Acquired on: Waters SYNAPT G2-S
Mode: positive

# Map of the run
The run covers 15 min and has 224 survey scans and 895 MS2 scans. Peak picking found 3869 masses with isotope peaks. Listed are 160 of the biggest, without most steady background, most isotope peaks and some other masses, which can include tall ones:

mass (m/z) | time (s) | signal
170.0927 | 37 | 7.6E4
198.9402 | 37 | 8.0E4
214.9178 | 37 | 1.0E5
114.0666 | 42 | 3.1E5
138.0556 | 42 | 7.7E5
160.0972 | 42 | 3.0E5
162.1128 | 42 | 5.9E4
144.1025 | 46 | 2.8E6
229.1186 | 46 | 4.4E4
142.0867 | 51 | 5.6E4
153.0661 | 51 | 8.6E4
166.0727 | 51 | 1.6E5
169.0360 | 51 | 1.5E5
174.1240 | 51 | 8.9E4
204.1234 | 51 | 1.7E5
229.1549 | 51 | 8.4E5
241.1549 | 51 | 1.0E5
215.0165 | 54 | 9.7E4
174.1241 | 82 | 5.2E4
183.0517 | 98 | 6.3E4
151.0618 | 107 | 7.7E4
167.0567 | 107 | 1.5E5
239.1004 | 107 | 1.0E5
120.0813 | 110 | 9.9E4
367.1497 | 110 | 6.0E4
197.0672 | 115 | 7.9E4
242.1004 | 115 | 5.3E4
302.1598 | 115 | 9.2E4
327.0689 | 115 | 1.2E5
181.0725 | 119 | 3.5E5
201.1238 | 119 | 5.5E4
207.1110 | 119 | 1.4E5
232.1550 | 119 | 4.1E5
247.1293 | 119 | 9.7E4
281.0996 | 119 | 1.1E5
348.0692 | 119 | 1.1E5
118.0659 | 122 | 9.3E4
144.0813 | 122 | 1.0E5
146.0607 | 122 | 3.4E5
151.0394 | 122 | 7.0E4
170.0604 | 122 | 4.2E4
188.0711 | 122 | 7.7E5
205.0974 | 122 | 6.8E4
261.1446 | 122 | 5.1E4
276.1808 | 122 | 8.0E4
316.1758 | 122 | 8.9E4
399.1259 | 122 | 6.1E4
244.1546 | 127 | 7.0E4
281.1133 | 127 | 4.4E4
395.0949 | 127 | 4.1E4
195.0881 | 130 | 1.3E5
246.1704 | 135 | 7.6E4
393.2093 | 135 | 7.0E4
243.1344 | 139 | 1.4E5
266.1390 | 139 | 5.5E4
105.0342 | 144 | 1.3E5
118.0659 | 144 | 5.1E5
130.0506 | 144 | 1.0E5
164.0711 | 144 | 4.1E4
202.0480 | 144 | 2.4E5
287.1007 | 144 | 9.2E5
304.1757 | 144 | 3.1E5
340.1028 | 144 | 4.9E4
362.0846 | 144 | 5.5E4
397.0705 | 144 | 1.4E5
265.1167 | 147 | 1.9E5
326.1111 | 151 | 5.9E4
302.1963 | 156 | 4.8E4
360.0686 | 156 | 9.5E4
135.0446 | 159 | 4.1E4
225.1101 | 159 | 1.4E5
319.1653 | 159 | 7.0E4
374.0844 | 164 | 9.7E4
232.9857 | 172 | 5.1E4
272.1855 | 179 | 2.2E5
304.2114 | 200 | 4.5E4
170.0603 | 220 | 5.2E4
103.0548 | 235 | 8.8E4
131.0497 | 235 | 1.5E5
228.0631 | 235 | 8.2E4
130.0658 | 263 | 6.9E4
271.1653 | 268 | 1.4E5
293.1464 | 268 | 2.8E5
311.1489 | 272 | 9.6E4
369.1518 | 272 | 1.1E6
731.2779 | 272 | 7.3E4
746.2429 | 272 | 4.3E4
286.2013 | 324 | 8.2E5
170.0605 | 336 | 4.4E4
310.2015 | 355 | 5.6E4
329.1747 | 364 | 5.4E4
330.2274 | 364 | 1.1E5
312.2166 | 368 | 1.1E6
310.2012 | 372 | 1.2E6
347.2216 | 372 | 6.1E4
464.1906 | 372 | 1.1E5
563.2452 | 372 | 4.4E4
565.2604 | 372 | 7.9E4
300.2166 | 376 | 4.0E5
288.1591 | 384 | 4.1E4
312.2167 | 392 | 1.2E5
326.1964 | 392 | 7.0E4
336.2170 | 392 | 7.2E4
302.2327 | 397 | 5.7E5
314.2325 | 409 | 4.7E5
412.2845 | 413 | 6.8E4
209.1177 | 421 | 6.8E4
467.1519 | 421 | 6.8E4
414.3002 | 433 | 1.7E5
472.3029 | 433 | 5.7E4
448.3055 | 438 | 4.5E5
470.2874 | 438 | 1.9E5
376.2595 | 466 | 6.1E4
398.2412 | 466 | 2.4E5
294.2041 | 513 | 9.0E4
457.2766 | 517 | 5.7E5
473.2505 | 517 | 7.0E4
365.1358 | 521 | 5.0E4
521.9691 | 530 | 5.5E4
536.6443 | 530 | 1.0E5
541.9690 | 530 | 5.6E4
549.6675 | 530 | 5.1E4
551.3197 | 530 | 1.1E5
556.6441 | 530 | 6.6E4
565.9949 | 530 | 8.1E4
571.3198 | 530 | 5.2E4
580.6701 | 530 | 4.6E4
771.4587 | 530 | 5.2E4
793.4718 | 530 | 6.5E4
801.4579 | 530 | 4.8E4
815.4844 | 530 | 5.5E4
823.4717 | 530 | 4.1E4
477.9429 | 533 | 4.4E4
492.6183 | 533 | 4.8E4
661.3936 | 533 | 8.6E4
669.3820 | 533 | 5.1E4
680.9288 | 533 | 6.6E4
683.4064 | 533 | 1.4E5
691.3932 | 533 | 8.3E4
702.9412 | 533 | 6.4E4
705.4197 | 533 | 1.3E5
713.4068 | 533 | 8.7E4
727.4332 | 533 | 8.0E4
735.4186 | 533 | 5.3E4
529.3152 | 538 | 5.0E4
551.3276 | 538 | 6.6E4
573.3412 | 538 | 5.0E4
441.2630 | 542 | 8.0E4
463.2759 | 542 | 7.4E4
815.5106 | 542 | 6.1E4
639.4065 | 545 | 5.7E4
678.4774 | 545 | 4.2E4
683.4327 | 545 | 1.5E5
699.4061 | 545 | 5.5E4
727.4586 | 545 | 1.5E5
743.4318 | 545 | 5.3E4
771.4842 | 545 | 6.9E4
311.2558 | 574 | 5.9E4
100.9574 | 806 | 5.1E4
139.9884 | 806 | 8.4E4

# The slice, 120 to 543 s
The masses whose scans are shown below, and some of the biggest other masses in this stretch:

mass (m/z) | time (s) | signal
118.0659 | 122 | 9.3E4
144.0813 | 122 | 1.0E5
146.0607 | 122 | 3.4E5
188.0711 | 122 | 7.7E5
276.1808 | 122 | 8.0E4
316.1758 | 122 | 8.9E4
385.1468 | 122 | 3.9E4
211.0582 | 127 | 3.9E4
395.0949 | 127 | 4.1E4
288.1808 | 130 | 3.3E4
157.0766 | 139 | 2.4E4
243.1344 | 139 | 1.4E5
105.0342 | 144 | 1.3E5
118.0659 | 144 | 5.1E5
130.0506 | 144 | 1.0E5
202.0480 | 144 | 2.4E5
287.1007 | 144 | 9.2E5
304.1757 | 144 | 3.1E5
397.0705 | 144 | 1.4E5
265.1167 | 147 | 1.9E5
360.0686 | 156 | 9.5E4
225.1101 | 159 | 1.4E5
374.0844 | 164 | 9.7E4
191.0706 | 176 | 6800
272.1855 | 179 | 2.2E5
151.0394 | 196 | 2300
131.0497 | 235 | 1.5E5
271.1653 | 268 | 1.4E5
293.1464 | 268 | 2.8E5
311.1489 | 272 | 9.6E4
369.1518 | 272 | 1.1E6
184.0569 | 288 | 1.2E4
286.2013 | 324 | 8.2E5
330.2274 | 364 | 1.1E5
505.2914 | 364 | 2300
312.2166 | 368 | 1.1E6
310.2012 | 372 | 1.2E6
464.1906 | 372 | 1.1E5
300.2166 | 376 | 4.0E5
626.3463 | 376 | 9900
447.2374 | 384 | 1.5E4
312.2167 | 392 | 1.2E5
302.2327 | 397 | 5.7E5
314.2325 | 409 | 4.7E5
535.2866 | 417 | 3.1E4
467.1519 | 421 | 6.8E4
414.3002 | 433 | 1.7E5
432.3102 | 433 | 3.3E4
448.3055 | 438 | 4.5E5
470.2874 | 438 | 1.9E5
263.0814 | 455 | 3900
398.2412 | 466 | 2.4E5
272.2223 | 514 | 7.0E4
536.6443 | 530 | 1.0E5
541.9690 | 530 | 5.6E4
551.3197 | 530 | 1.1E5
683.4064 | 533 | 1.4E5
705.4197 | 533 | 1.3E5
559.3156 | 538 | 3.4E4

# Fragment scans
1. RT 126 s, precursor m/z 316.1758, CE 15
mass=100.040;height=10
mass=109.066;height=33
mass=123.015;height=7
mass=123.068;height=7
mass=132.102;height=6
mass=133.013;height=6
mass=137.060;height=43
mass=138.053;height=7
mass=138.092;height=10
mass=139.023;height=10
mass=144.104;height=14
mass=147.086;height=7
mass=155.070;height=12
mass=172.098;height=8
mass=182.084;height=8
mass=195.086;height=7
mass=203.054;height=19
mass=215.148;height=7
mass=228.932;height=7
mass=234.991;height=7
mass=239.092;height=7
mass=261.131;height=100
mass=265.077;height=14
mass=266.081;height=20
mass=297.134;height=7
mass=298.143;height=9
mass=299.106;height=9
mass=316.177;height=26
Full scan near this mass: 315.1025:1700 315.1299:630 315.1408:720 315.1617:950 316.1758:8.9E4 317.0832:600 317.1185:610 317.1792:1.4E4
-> Ion formula probably C15H26NO6+. A better scan would help confirm this.

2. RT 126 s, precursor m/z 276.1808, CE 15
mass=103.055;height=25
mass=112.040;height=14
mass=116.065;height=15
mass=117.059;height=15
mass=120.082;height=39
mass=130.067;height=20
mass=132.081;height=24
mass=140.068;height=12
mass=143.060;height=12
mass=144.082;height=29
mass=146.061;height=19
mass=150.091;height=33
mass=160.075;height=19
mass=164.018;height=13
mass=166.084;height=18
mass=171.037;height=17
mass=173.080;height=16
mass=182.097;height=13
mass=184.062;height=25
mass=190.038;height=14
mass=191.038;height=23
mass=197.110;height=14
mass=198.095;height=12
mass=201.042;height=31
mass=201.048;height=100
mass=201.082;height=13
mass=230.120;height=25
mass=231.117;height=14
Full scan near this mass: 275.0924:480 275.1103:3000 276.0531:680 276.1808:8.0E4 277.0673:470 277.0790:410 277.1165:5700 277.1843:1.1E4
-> Fragments with one fitting formula: 103.055 C8H7+. Formula: undetermined. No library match.

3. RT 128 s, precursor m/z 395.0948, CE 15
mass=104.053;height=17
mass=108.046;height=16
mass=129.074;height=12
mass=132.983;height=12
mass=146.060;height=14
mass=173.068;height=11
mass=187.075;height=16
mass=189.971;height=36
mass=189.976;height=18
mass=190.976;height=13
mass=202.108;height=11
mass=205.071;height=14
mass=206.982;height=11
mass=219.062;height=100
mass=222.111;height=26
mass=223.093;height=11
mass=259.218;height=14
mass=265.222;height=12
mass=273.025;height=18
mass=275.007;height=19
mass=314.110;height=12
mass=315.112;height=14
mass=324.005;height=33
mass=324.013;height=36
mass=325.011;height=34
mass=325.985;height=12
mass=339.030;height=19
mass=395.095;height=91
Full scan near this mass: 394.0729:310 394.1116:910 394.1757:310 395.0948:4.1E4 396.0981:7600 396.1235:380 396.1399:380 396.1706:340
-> Ion formula probably C16H20NaO10+. A better scan would help confirm this. Much of the strong signal is not assigned to this ion.

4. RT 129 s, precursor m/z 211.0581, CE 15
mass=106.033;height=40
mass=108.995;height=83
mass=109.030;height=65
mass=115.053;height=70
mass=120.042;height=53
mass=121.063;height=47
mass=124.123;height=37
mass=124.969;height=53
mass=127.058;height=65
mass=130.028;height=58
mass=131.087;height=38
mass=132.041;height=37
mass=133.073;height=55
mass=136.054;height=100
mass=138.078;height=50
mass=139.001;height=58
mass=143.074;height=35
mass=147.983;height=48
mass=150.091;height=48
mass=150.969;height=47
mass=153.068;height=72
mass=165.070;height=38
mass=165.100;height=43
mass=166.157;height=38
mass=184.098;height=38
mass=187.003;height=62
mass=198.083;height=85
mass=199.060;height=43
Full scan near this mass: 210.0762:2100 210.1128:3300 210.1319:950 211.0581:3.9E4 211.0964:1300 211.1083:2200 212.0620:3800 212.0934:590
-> Formula: undetermined. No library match.

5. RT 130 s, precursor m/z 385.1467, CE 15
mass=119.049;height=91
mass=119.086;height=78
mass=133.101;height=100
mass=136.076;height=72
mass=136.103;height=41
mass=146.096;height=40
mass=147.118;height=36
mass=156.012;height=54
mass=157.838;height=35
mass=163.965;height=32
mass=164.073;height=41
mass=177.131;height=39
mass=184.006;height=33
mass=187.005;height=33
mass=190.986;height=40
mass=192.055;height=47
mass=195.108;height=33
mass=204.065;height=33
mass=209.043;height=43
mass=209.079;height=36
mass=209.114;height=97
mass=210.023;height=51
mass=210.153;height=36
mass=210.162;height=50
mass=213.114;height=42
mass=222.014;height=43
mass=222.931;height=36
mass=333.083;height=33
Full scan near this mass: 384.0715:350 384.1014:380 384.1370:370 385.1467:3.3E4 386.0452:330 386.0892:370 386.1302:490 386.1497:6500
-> Ion formula C16H26NaO9+; adduct and structure open. A better scan would help confirm this. Much of the strong signal is not assigned to this ion.

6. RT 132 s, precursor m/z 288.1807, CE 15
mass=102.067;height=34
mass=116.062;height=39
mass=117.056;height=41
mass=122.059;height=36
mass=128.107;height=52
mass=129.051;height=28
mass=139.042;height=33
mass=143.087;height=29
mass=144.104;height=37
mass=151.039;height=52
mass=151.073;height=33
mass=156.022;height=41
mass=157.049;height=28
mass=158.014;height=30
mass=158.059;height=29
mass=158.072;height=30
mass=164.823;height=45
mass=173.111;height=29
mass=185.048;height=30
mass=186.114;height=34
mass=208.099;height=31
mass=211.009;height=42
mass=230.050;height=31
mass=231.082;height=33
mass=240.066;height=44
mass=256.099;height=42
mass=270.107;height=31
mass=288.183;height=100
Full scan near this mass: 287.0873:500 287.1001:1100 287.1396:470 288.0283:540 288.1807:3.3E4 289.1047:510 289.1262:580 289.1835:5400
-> Ion formula probably C14H26NO5+. The call may need more than this one scan. Much of the strong signal is not assigned to this ion.

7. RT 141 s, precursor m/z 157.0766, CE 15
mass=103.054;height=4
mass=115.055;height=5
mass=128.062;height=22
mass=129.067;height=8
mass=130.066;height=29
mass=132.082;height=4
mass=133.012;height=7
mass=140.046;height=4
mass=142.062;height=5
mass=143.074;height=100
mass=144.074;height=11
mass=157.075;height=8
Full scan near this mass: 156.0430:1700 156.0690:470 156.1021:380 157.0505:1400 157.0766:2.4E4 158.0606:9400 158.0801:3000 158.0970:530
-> Likely formula C10H8N2 ([M+H]+, ion C10H9N2+).

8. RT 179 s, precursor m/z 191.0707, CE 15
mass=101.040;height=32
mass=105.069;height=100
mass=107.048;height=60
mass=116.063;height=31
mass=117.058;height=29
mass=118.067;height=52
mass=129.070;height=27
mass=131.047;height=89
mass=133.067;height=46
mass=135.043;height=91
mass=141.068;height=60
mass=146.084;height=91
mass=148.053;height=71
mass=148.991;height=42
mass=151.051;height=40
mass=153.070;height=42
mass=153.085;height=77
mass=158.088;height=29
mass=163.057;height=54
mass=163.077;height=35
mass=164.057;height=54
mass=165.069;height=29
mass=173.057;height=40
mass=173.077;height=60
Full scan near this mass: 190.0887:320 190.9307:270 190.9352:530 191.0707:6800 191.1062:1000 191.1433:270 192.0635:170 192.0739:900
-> Ion formula probably C11H11O3+. Much of the strong signal is not assigned to this ion.

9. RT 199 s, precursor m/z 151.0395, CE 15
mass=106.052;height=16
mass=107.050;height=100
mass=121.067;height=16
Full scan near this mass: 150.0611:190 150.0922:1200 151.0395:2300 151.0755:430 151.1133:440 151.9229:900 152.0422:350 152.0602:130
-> Ion formula probably C8H7O3+. (p = 0.62) The spectrum may be mixed.
Peak formulas, by exact mass: m/z 107.050 C7H7O+ (CO2 lost)
Chance of each structure for C8H6O3 [M+H]+: 9% buta-2,3-dienoyl buta-2,3-dienoate, C=C=CC(=O)OC(=O)C=C=C; 3% 3H-1,2-benzodioxin-5-one, O=C1C=CC=C2OOCC=C12; 88% none of these

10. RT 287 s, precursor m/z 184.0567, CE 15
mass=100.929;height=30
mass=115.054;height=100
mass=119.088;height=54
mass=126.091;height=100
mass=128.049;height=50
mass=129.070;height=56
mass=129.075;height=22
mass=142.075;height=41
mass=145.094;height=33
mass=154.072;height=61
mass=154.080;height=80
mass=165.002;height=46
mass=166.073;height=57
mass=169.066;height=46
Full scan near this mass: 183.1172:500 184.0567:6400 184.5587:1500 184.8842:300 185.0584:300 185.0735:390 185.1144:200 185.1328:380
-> Formula: undetermined. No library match.

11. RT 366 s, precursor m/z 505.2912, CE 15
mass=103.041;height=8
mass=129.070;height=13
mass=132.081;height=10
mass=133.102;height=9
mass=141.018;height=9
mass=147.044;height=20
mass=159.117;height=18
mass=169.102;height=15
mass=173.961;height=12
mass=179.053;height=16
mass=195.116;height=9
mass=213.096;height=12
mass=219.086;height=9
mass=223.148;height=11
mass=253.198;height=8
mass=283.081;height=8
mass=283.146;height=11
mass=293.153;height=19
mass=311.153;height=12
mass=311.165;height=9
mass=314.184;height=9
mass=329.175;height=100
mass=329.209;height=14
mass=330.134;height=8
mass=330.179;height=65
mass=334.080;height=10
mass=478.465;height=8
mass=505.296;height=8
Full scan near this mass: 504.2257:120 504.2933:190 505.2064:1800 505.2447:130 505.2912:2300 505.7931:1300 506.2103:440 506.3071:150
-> Fragments with one fitting formula: 169.102 C13H13+, 159.117 C12H15+, 133.102 C10H13+, 132.081 C9H10N+, 129.070 C10H9+. Formula: undetermined. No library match. The spectrum may be mixed.

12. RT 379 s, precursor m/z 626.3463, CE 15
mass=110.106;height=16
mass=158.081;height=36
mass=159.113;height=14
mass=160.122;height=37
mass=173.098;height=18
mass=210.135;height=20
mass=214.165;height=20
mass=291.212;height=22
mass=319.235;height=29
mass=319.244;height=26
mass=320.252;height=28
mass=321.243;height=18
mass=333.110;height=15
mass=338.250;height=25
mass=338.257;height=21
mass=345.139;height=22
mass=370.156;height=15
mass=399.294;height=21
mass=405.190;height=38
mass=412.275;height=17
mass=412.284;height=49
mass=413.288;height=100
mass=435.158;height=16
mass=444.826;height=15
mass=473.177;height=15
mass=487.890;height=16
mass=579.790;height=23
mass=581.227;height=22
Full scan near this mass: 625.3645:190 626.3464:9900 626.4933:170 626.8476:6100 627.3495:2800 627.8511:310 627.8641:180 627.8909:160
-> Formula: undetermined. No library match.

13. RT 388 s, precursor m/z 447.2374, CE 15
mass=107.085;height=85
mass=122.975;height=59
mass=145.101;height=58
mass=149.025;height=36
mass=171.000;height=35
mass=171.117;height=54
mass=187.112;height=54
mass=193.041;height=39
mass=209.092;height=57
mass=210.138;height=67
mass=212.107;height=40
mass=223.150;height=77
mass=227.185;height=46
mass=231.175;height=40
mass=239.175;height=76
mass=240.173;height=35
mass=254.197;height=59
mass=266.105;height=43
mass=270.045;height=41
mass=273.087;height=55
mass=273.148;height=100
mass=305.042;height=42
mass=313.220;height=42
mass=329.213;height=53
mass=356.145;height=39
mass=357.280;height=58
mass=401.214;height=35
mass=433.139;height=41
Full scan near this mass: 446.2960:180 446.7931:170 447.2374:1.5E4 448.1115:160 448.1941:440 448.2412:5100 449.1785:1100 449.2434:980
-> Ion formula probably C25H35O7+. A better scan would help confirm this. Much of the strong signal is not assigned to this ion.

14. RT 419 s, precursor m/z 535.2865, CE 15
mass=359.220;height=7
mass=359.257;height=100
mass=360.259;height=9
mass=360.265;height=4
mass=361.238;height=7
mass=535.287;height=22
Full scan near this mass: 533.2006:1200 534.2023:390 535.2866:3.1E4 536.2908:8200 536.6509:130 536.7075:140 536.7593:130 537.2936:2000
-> Likely formula C27H44O9 ([M+Na]+, ion C27H44NaO9+). (p = 0.92). Class: Steroids and steroid derivatives. A better scan would help confirm this.
Peak formulas, by exact mass: m/z 535.287 precursor; m/z 359.257 C21H36NaO3+ (C6H8O6 lost)
Chance of each structure for C27H44O9 [M+Na]+: 8% Pregnanetriol 3a-O-b-glucuronide, CC(O)C1(O)CCC2C3CCC4CC(OC5OC(C(=O)O)C(O)C(O)C5O)CCC4(C)C3CCC21C; 4% CC(O)C1CCC2C3CC(O)C4CC(OC5OC(C(=O)O)C(O)C(O)C5O)CCC4(C)C3CCC12C; 88% none of these

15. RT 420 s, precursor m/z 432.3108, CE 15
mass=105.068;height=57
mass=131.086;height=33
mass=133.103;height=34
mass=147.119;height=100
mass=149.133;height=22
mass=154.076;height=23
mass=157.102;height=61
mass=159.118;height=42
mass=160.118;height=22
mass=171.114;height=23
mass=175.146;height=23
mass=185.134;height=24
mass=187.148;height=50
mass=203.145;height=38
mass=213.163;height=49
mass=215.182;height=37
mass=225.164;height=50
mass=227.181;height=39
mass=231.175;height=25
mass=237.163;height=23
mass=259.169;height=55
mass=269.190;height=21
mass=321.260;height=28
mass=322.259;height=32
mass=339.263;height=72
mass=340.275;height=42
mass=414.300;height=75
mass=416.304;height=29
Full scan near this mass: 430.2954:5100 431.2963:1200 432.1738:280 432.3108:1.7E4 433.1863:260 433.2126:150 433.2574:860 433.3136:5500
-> Ion formula C26H42NO4+; adduct and structure open. (p = 0.98). Class: Steroids and steroid derivatives.
Peak formulas, by exact mass: m/z 414.300 C26H40NO3+ (H2O lost); m/z 321.260 C24H33+; m/z 269.190 C19H25O+ (C7H17NO3 lost); m/z 259.169 C17H23O2+ (C9H19NO2 lost); m/z 237.163 C18H21+; m/z 231.175 C16H23O+; m/z 227.181 C17H23+; m/z 225.164 C17H21+; m/z 213.163 C16H21+; m/z 203.145 C14H19O+; m/z 187.148 C14H19+; m/z 159.118 C12H15+; m/z 157.102 C12H13+; m/z 149.133 C11H17+; m/z 131.086 C10H11+

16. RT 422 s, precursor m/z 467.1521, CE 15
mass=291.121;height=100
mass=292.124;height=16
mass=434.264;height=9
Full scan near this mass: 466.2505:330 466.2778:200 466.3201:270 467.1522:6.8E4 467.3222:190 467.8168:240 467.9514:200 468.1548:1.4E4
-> Ion formula probably C20H28NaO11+. (p = 0.63).
Peak formulas, by exact mass: m/z 291.121 C14H20NaO5+ (C6H8O6 lost)

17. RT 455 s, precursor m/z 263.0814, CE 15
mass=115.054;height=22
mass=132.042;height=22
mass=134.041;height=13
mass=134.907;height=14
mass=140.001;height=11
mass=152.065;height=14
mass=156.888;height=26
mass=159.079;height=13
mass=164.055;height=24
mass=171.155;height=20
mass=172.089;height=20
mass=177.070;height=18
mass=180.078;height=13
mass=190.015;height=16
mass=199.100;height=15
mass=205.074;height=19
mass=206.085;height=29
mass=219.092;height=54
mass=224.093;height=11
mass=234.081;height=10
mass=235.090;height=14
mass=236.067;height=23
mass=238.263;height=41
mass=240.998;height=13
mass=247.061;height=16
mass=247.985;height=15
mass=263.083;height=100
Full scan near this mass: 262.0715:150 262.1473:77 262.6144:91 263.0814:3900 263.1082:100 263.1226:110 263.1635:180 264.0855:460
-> Mass differences fit CO2 to 219.092, C5H7NO3 to 134.041. Fragments with one fitting formula: 115.054 C9H7+. Formula: undetermined. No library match.

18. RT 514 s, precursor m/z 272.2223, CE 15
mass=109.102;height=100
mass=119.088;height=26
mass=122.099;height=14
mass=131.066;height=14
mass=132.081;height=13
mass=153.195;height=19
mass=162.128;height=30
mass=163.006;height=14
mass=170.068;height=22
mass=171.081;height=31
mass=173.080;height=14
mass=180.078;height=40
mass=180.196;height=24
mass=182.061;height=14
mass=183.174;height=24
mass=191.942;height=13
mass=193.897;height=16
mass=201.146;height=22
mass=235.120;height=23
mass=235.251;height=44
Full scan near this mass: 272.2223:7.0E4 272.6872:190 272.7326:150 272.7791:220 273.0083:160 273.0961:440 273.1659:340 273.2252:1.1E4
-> Ion formula probably C15H30NO3+. Much of the strong signal is not assigned to this ion.

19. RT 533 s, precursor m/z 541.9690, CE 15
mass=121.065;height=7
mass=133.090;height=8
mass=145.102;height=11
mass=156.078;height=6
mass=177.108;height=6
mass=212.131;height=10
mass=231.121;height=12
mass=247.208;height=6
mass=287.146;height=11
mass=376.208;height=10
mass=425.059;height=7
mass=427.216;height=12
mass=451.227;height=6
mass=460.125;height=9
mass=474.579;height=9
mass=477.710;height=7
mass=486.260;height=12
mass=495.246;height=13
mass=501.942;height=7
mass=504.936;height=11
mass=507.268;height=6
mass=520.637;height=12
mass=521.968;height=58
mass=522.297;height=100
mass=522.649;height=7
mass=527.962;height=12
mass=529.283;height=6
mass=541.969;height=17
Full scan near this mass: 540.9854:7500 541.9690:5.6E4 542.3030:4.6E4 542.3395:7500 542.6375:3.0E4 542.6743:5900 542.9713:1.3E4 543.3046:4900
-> Fragments with one fitting formula: 145.102 C11H13+. Formula: undetermined. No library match. The spectrum may be mixed.

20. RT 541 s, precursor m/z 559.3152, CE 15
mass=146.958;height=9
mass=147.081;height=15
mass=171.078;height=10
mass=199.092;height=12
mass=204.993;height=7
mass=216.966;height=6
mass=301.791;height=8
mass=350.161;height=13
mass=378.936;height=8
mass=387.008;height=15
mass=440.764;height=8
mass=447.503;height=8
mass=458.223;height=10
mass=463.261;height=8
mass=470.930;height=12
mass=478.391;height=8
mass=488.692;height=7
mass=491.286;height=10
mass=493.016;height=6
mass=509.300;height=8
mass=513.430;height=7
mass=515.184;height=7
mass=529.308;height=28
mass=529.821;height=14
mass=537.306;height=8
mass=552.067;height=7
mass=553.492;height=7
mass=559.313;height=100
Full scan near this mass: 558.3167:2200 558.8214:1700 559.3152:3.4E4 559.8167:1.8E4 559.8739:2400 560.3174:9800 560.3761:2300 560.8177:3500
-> Mass differences fit CH2O to 529.308. Formula: undetermined. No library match.

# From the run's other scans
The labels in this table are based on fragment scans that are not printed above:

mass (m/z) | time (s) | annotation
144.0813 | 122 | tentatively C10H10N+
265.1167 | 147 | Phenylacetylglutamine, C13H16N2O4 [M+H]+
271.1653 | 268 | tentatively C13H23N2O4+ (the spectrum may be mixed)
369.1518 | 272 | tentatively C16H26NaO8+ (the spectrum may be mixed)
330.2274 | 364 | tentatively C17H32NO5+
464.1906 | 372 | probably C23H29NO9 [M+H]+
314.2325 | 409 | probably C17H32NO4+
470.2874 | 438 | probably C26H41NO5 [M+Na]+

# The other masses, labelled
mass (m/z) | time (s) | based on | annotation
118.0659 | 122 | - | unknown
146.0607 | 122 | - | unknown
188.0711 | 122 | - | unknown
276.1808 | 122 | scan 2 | unknown
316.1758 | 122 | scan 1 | tentatively C15H26NO6+
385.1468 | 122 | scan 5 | probably C16H26NaO9+ (the spectrum may be mixed)
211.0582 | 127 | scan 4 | unknown
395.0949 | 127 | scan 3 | tentatively C16H20NaO10+ (the spectrum may be mixed)
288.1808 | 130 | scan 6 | tentatively C14H26NO5+ (the spectrum may be mixed)
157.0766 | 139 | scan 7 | probably C10H8N2 [M+H]+
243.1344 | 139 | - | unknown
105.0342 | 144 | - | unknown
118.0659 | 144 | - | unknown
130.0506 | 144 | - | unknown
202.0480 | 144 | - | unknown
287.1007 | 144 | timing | probably [M+Na]+ of the molecule that gives 265.1167 (Phenylacetylglutamine)
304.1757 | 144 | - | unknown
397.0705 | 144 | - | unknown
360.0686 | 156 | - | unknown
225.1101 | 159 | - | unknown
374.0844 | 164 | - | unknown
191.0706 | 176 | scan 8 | tentatively C11H11O3+ (the spectrum may be mixed)
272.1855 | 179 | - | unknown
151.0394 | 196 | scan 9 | tentatively C8H7O3+ (the spectrum may be mixed)
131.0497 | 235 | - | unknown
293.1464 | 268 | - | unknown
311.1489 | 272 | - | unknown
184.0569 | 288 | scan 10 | unknown
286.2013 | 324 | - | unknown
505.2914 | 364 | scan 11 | unknown
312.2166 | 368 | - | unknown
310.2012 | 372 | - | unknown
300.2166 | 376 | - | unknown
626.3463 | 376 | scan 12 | unknown
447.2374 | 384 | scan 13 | tentatively C25H35O7+ (the spectrum may be mixed)
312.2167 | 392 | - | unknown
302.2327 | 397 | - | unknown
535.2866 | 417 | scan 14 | probably C27H44O9 [M+Na]+
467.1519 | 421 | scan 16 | tentatively C20H28NaO11+
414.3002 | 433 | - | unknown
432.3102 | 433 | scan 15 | C26H42NO4+
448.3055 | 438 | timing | probably [M+H]+ of the molecule that gives 470.2874 (C26H41NO5)
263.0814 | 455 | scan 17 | unknown
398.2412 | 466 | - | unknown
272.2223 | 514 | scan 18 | tentatively C15H30NO3+ (the spectrum may be mixed)
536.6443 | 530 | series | likely an ethoxylated polymer, in a series 44.026 Da apart in neutral mass
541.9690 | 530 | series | likely an ethoxylated polymer, in a series 44.026 Da apart in neutral mass
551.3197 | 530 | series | likely an ethoxylated polymer, in a series 44.026 Da apart in neutral mass
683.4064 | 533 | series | likely an ethoxylated polymer, in a series 44.026 Da apart in neutral mass
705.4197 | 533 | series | likely an ethoxylated polymer, in a series 44.026 Da apart in neutral mass
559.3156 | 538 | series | likely an ethoxylated polymer, in a series 44.026 Da apart in neutral mass

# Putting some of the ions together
- At 147 s, 2 masses probably come from one molecule, Phenylacetylglutamine (C13H16N2O4): 265.1167 [M+H]+ and 287.1007 [M+Na]+.
- At 438 s, 2 masses probably come from one molecule, C26H41NO5: 470.2874 [M+Na]+ and 448.3055 [M+H]+.